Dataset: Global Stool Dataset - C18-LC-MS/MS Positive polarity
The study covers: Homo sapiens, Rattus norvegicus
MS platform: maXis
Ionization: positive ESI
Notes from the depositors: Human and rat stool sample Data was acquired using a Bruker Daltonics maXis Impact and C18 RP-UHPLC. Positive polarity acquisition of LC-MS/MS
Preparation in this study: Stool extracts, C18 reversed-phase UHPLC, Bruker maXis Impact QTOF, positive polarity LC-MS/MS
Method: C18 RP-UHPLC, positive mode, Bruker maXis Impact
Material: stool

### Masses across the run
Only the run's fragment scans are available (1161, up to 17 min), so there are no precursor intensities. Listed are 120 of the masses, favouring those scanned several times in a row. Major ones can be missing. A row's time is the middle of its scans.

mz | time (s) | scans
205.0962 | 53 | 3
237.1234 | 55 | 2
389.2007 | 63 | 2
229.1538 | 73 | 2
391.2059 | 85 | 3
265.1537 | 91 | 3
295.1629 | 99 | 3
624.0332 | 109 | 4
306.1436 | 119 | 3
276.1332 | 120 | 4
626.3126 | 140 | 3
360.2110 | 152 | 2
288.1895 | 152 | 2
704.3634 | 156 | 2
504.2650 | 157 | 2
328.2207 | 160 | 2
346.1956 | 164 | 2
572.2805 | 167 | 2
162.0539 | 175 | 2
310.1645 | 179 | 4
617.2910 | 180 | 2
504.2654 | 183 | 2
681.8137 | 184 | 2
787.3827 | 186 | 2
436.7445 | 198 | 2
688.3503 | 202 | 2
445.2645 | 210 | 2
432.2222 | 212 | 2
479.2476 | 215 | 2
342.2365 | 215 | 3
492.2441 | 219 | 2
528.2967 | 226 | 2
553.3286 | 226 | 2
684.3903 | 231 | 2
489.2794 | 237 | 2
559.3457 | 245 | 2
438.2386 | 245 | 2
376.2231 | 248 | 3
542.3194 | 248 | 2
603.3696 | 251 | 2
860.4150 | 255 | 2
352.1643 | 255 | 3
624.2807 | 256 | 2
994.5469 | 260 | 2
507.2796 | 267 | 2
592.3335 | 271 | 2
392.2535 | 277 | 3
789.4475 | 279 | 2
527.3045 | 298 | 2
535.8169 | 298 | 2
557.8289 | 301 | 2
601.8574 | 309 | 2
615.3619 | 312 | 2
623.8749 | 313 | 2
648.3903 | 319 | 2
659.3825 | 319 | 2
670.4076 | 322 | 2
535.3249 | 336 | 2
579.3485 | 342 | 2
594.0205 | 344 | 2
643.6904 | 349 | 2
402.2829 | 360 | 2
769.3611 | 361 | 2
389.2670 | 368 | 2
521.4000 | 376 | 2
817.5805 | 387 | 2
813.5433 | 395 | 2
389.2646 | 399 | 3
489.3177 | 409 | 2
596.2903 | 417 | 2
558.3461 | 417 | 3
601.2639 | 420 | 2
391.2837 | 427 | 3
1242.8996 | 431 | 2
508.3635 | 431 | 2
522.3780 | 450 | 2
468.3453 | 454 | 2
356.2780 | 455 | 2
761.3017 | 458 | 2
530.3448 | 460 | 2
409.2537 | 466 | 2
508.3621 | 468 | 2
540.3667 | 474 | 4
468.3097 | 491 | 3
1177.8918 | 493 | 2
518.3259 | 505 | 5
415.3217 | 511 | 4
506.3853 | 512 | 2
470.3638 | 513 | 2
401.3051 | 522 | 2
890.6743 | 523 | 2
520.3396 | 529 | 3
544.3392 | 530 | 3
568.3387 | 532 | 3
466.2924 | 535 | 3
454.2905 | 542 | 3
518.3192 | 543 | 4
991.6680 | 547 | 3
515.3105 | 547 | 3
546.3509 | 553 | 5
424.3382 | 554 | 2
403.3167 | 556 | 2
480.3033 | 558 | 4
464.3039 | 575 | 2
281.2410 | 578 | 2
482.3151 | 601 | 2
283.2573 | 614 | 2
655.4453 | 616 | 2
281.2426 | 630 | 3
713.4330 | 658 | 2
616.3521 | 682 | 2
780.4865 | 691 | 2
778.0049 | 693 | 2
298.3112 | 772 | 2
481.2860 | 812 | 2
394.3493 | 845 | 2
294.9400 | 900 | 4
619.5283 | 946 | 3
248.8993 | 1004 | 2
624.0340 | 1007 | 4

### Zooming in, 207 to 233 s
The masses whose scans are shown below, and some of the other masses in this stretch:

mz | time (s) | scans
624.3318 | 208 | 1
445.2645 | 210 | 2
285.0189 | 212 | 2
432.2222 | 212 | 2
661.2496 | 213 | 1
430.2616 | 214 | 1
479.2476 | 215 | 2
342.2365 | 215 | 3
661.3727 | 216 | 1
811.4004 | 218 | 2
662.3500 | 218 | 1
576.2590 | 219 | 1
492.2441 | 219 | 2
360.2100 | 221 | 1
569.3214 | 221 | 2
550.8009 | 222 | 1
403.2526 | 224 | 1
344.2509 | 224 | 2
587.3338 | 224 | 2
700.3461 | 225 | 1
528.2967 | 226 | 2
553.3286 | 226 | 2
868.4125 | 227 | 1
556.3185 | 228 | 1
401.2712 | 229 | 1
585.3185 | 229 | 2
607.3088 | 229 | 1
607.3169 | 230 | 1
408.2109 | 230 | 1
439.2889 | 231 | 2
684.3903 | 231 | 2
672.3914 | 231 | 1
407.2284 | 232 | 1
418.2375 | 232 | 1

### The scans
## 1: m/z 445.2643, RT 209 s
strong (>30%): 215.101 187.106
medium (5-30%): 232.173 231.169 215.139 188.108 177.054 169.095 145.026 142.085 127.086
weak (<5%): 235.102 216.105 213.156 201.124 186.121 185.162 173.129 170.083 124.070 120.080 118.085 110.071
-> Likely formula C20H36N4O7 ([M+H]+, ion C20H37N4O7+).
Fragment ions: 118.085 = C5H12NO2+; 127.086 = C6H11N2O+; 142.085 = C7H12NO2+; 169.095 = C8H13N2O2+; 177.054 = C10H9O3+; 187.106 = C8H15N2O3+; 201.124 = C9H17N2O3+; 215.101 = C9H15N2O4+; 215.139 = C10H19N2O3+; 231.169 = C11H23N2O3+
Ranked candidates for C20H36N4O7 [M+H]+: CC(C)CC(NC(=O)C(NC(=O)C(N)CC(=O)O)C(C)C)C(=O)NC(C(=O)O)C(C)C (in silico) 16%; CCC(C)C(NC(=O)C(NC(=O)C(N)CC(=O)O)C(C)C)C(=O)NC(C(=O)O)C(C)C (in silico) 5%; other 79%

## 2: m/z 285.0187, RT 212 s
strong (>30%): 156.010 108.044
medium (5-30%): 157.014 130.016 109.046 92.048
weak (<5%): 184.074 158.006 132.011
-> [M+H]+ of C10H9ClN4O2S, probably Sulfachloropyridazine, Nc1ccc(S(=O)(=O)Nc2ccc(Cl)nn2)cc1.
Fragment ions: 92.048 = C6H6N+; 108.044 = C6H6NO+; 130.016 = C4H5ClN3+; 156.010 = C6H6NO2S+
Ranked candidates for C10H9ClN4O2S [M+H]+: Sulfachloropyridazine, Nc1ccc(S(=O)(=O)Nc2ccc(Cl)nn2)cc1 90%; Sulfaclozine, Nc1ccc(S(=O)(=O)Nc2cncc(Cl)n2)cc1 4%; other 6%

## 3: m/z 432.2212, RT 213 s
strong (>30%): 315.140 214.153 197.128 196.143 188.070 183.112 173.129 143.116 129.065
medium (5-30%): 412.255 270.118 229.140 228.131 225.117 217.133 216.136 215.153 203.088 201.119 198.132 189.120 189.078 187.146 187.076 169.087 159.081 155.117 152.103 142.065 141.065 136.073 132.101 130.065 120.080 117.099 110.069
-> Best ion formula, uncertain: C21H30N5O5+. A better scan would help confirm this.
Fragment ions: 110.069 = C5H8N3+; 120.080 = C8H10N+; 129.065 = C5H9N2O2+; 130.065 = C9H8N+; 132.101 = C6H14NO2+; 141.065 = C6H9N2O2+; 142.065 = C10H8N+; 152.103 = C4H14N3O3+; 155.117 = C8H15N2O+; 159.081 = C11H11O+; 173.129 = C8H17N2O2+; 183.112 = C9H15N2O2+; 187.076 = C12H11O2+; 187.146 = C14H19+; 188.070 = C11H10NO2+; 196.143 = C10H18N3O+; 197.128 = C10H17N2O2+; 214.153 = C10H20N3O2+; 216.136 = C14H18NO+; 217.133 = C13H17N2O+; 225.117 = C6H17N4O5+; 270.118 = C10H16N5O4+

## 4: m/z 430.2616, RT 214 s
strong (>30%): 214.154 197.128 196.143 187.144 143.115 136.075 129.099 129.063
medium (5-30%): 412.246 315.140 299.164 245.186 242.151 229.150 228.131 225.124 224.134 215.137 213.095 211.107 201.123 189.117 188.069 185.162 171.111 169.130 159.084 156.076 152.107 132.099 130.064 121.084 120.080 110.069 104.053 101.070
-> Fragments with one fitting formula: 121.084 C5H13O3+, 101.070 C4H9N2O+. Formula: undetermined. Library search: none.

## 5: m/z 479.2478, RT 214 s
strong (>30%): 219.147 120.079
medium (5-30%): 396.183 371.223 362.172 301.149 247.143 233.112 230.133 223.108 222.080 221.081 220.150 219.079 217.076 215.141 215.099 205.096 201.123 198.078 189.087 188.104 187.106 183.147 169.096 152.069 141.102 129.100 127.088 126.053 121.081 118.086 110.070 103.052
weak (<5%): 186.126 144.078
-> Likely formula C23H34N4O7 ([M+H]+, ion C23H35N4O7+).
Fragment ions: 110.070 = C5H8N3+; 118.086 = C5H12NO2+; 120.079 = C8H10N+; 127.088 = C6H11N2O+; 141.102 = C7H13N2O+; 169.096 = C8H13N2O2+; 183.147 = C10H19N2O+; 186.126 = C13H16N+; 187.106 = C8H15N2O3+; 189.087 = C7H13N2O4+; 201.123 = C9H17N2O3+; 205.096 = C11H13N2O2+; 215.099 = C4H15N4O6+; 215.141 = C15H19O+; 219.079 = C16H11O+; 219.147 = C13H19N2O+; 223.108 = C11H15N2O3+; 233.112 = C9H17N2O5+; 247.143 = C14H19N2O2+; 301.149 = C12H21N4O5+; 362.172 = C18H24N3O5+
Ranked candidates for C23H34N4O7 [M+H]+: CC(C)C(NC(=O)C(CC(=O)O)NC(=O)C(NC(=O)C(N)Cc1ccccc1)C(C)C)C(=O)O (in silico) 21%; other 79%

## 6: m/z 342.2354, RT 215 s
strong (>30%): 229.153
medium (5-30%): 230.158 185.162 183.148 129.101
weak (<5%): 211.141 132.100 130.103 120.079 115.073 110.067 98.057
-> [M+H]+ of C17H31N3O4; a weak lead is diprotin A, CCC(C)C(N)C(=O)N1CCCC1C(=O)NC(C(=O)O)C(C)CC or something close to it.
Fragment ions: 129.101 = C6H13N2O+; 183.148 = C10H19N2O+; 185.162 = C10H21N2O+; 211.141 = C11H19N2O2+; 229.153 = C11H21N2O3+
Ranked candidates for C17H31N3O4 [M+H]+: diprotin A, CCC(C)C(N)C(=O)N1CCCC1C(=O)NC(C(=O)O)C(C)CC 24%; other 76%

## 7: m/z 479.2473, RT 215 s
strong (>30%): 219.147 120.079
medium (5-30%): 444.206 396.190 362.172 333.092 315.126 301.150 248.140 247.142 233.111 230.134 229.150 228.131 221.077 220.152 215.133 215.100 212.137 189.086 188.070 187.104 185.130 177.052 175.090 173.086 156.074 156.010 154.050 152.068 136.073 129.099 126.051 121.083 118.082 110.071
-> Likely formula C23H34N4O7 ([M+H]+, ion C23H35N4O7+). A better scan would help confirm this.
Fragment ions: 110.071 = C5H8N3+; 120.079 = C8H10N+; 154.050 = C7H8NO3+; 185.130 = C14H17+; 188.070 = C11H10NO2+; 189.086 = C7H13N2O4+; 212.137 = C10H18N3O2+; 215.100 = C9H15N2O4+; 219.147 = C13H19N2O+; 221.077 = C7H13N2O6+; 233.111 = C9H17N2O5+; 247.142 = C14H19N2O2+; 301.150 = C12H21N4O5+; 315.126 = C12H19N4O6+; 362.172 = C18H24N3O5+; 396.190 = C22H26N3O4+
Ranked candidates for C23H34N4O7 [M+H]+: CC(C)C(NC(=O)C(CC(=O)O)NC(=O)C(NC(=O)C(N)Cc1ccccc1)C(C)C)C(=O)O (in silico) 17%; other 83%

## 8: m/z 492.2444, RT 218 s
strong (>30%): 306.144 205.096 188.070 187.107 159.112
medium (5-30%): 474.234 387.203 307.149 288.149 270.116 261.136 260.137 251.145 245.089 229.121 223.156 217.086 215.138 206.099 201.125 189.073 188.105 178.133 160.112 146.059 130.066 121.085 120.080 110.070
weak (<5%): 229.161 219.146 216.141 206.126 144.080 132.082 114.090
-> Likely formula C23H33N5O7 ([M+H]+, ion C23H34N5O7+).
Fragment ions: 110.070 = C5H8N3+; 120.080 = C8H10N+; 121.085 = C5H13O3+; 130.066 = C9H8N+; 132.082 = C9H10N+; 144.080 = C10H10N+; 146.059 = C9H8NO+; 159.112 = C7H15N2O2+; 160.112 = C11H14N+; 178.133 = C10H16N3+; 187.107 = C8H15N2O3+; 188.070 = C11H10NO2+; 188.105 = C12H14NO+; 205.096 = C11H13N2O2+; 215.138 = C10H19N2O3+; 217.086 = C13H13O3+; 229.121 = C15H17O2+; 251.145 = C11H23O6+; 288.149 = C7H22N5O7+; 387.203 = C20H27N4O4+; 474.234 = C23H32N5O6+ loss of H2O
Ranked candidates for C23H33N5O7 [M+H]+: CC(C)C(NC(=O)C(N)CO)C(=O)NC(C(=O)NC(Cc1c[nH]c2ccccc12)C(=O)O)C(C)O (in silico) 21%; other 79%

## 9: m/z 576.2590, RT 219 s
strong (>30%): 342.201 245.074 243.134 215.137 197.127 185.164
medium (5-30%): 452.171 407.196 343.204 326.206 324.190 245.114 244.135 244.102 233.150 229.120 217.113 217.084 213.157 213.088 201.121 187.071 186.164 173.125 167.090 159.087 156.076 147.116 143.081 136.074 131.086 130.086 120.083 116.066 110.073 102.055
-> Fragments with one fitting formula: 131.086 C10H11+, 102.055 C4H8NO2+. Formula: undetermined. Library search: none.

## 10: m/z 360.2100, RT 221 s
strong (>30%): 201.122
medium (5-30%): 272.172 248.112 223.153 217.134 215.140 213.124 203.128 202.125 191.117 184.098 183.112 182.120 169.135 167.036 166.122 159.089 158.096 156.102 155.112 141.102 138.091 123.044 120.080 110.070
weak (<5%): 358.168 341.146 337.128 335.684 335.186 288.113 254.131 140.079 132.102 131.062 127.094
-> Best ion formula, uncertain: C16H30N3O6+. A better scan would help confirm this.
Fragment ions: 110.070 = C5H8N3+; 120.080 = C8H10N+; 123.044 = C7H7O2+; 132.102 = C6H14NO2+; 138.091 = C8H12NO+; 141.102 = C7H13N2O+; 156.102 = C8H14NO2+; 158.096 = C11H12N+; 159.089 = C10H11N2+; 166.122 = C10H16NO+; 183.112 = C9H15N2O2+; 184.098 = C9H14NO3+; 191.117 = C11H15N2O+; 201.122 = C9H17N2O3+; 213.124 = C10H17N2O3+; 217.134 = C13H17N2O+; 223.153 = C10H23O5+; 248.112 = C10H18NO6+

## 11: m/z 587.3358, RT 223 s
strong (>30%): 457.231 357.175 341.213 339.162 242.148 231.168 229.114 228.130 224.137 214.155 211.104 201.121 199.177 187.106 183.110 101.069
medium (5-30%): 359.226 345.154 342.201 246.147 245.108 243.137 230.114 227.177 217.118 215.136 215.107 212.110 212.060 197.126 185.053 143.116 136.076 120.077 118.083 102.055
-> Likely formula C26H46N6O9 ([M+H]+, ion C26H47N6O9+).
Fragment ions: 102.055 = C4H8NO2+; 136.076 = C8H10NO+; 143.116 = C7H15N2O+; 214.155 = C10H20N3O2+; 228.130 = C5H18N5O5+; 229.114 = C5H17N4O6+; 242.148 = C11H20N3O3+; 246.147 = C15H20NO2+; 342.201 = C16H28N3O5+

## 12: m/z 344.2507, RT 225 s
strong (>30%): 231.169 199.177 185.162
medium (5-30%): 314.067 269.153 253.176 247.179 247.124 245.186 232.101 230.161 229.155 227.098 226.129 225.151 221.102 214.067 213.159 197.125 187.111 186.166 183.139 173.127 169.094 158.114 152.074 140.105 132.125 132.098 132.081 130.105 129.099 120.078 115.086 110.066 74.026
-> Best ion formula, uncertain: C17H34N3O4+. A better scan would help confirm this.
Fragment ions: 115.086 = C5H11N2O+; 132.081 = C9H10N+; 140.105 = C8H14NO+; 173.127 = C8H17N2O2+; 183.139 = C11H19O2+; 185.162 = C10H21N2O+; 187.111 = C13H15O+; 213.159 = C11H21N2O2+; 229.155 = C11H21N2O3+; 231.169 = C11H23N2O3+; 245.186 = C12H25N2O3+ loss of C5H9NO; 247.179 = C15H23N2O+
Ranked candidates for C17H33N3O4 [M+H]+: Val-Ile-Ile, CCC(C)C(NC(=O)C(NC(=O)C(N)C(C)C)C(C)CC)C(=O)O 25%; Val-Leu-Ile, CCC(C)C(NC(=O)C(CC(C)C)NC(=O)C(N)C(C)C)C(=O)O 12%; Val-Ile-Leu, CCC(C)C(NC(=O)C(N)C(C)C)C(=O)NC(CC(C)C)C(=O)O 4%; other 59%

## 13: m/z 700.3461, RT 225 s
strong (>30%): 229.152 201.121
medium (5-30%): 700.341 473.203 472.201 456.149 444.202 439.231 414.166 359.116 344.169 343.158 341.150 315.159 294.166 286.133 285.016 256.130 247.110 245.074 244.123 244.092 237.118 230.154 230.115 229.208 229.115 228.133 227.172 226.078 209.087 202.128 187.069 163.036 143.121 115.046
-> Best ion formula, uncertain: C30H50N7O12+.
Fragment ions: 202.128 = C7H16N5O2+; 209.087 = C5H13N4O5+; 228.133 = C10H18N3O3+; 237.118 = C7H17N4O5+; 244.123 = C5H18N5O6+; 247.110 = C18H15O+; 700.341 = C30H50N7O12+ (precursor)

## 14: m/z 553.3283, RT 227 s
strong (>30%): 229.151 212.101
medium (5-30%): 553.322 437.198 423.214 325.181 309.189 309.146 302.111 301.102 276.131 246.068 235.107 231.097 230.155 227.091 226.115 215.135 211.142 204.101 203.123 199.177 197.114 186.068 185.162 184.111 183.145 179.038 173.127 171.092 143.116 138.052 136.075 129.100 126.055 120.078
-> Best ion formula, uncertain: C26H45N6O7+. A better scan would help confirm this.
Fragment ions: 126.055 = C6H8NO2+; 136.075 = C8H10NO+; 143.116 = C7H15N2O+; 171.092 = C11H11N2+; 184.111 = C13H14N+; 203.123 = C6H15N6O2+; 204.101 = C12H14NO2+; 235.107 = C12H15N2O3+; 246.068 = C8H12N3O6+; 309.146 = C15H21N2O5+; 325.181 = C10H25N6O6+; 437.198 = C20H29N4O7+

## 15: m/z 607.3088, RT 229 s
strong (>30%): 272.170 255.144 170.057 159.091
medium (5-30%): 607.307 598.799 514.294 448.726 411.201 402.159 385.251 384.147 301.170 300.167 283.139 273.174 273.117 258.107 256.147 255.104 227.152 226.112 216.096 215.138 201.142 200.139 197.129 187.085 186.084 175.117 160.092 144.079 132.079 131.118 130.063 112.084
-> Likely formula C26H44N6O9 ([M+Na]+, ion C26H44N6NaO9+). This ion alone may not settle the call.
Fragment ions: 112.084 = C3H11N3Na+; 130.063 = C7H9NNa+; 131.118 = C6H15N2O+; 159.091 = C10H11N2+; 175.117 = C6H15N4O2+; 226.112 = C5H16N5O5+; 514.294 = C25H41N5NaO5+ loss of CH3NO4; 607.307 = C26H44N6NaO9+ (precursor)

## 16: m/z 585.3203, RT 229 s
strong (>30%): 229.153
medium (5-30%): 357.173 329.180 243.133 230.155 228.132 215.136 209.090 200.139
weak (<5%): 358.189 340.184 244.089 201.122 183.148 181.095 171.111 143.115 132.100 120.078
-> Likely formula C26H44N6O9 ([M+H]+, ion C26H45N6O9+).
Fragment ions: 200.139 = C9H18N3O2+; 228.132 = C10H18N3O3+; 229.153 = C11H21N2O3+

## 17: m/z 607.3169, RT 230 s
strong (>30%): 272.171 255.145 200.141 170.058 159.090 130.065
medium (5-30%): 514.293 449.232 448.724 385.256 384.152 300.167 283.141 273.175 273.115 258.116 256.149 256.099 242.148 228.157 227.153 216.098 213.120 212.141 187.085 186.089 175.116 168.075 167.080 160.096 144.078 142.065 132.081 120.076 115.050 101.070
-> Fragments with one fitting formula: 132.081 C9H10N+, 101.070 C4H9N2O+. Formula: undetermined. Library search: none.

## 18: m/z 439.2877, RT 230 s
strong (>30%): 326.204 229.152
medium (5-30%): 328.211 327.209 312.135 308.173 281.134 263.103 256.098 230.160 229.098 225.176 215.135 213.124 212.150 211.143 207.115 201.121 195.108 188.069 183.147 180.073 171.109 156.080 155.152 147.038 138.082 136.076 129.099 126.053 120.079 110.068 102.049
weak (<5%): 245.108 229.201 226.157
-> Best ion formula, uncertain: C22H39N4O5+. A better scan would help confirm this.
Fragment ions: 120.079 = C8H10N+; 136.076 = C8H10NO+; 155.152 = C9H19N2+; 156.080 = C11H10N+; 183.147 = C10H19N2O+; 188.069 = C11H10NO2+; 195.108 = C5H15N4O4+; 201.121 = C9H17N2O3+; 207.115 = C16H15+; 211.143 = C11H19N2O2+; 213.124 = C10H17N2O3+; 226.157 = C16H20N+; 229.152 = C11H21N2O3+; 229.201 = C11H25N4O+; 308.173 = C19H22N3O+; 326.204 = C16H28N3O4+
Ranked candidates for C22H38N4O5 [M+H]+: CC(C)CC(N)C(=O)N1CCCC1C(=O)N1CCCC1C(=O)NC(CC(C)C)C(=O)O 6%; CCC(C)C(N)C(=O)N1CCCC1C(=O)N1CCCC1C(=O)NC(CC(C)C)C(=O)O (in silico) 5%; other 89%

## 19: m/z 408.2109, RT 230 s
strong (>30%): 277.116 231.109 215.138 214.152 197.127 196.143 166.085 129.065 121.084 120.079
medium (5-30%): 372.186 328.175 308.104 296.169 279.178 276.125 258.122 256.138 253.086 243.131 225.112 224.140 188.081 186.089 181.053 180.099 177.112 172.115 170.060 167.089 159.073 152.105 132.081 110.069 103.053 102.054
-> Best ion formula, uncertain: C20H30N3O6+.
Fragment ions: 102.054 = C4H8NO2+; 103.053 = C8H7+; 110.069 = C5H8N3+; 120.079 = C8H10N+; 129.065 = C5H9N2O2+; 132.081 = C9H10N+; 152.105 = C9H14NO+; 166.085 = C9H12NO2+; 170.060 = C11H8NO+; 177.112 = C8H17O4+; 186.089 = C12H12NO+; 188.081 = C10H10N3O+; 196.143 = C10H18N3O+; 197.127 = C10H17N2O2+; 214.152 = C10H20N3O2+; 215.138 = C10H19N2O3+; 225.112 = C12H17O4+; 243.131 = C11H19N2O4+; 258.122 = C14H16N3O2+; 277.116 = C14H17N2O4+; 328.175 = C16H26NO6+ loss of C4H4N2; 372.186 = C20H26N3O4+ loss of 2 H2O
Ranked candidates for C20H29N3O6 [M+H]+: Glu-Ile-Phe, CCC(C)C(NC(=O)C(N)CCC(=O)O)C(=O)NC(Cc1ccccc1)C(=O)O 23%; Leu-Glu-Phe, CC(C)CC(N)C(=O)NC(CCC(=O)O)C(=O)NC(Cc1ccccc1)C(=O)O 10%; Glu-Leu-Phe, CC(C)CC(NC(=O)C(N)CCC(=O)O)C(=O)NC(Cc1ccccc1)C(=O)O 8%; other 59%

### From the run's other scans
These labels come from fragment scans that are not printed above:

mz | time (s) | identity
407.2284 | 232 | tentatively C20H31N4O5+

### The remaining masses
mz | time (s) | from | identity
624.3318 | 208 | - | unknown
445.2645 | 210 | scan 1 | probably C20H36N4O7 [M+H]+
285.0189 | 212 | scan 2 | likely Sulfachloropyridazine, C10H9ClN4O2S [M+H]+, often an added standard
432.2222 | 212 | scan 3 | tentatively C21H30N5O5+
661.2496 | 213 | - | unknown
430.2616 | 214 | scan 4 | unknown
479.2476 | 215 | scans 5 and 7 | probably C23H34N4O7 [M+H]+
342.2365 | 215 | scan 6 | tentatively diprotin A or an isomer, C17H31N3O4 [M+H]+
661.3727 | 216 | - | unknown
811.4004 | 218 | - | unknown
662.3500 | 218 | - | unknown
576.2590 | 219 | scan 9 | unknown
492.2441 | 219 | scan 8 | probably C23H33N5O7 [M+H]+
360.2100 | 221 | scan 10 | tentatively C16H30N3O6+
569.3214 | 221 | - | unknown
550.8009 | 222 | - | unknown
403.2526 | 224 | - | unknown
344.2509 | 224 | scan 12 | tentatively C17H34N3O4+
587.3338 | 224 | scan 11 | probably C26H46N6O9 [M+H]+
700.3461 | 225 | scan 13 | tentatively C30H50N7O12+
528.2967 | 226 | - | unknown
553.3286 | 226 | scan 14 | tentatively C26H45N6O7+
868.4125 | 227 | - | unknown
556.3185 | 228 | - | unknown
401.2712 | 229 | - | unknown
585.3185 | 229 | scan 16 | probably C26H44N6O9 [M+H]+
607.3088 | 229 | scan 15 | probably C26H44N6O9 [M+Na]+
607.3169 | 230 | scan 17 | unknown
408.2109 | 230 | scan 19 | tentatively C20H30N3O6+
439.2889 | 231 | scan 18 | tentatively C22H39N4O5+
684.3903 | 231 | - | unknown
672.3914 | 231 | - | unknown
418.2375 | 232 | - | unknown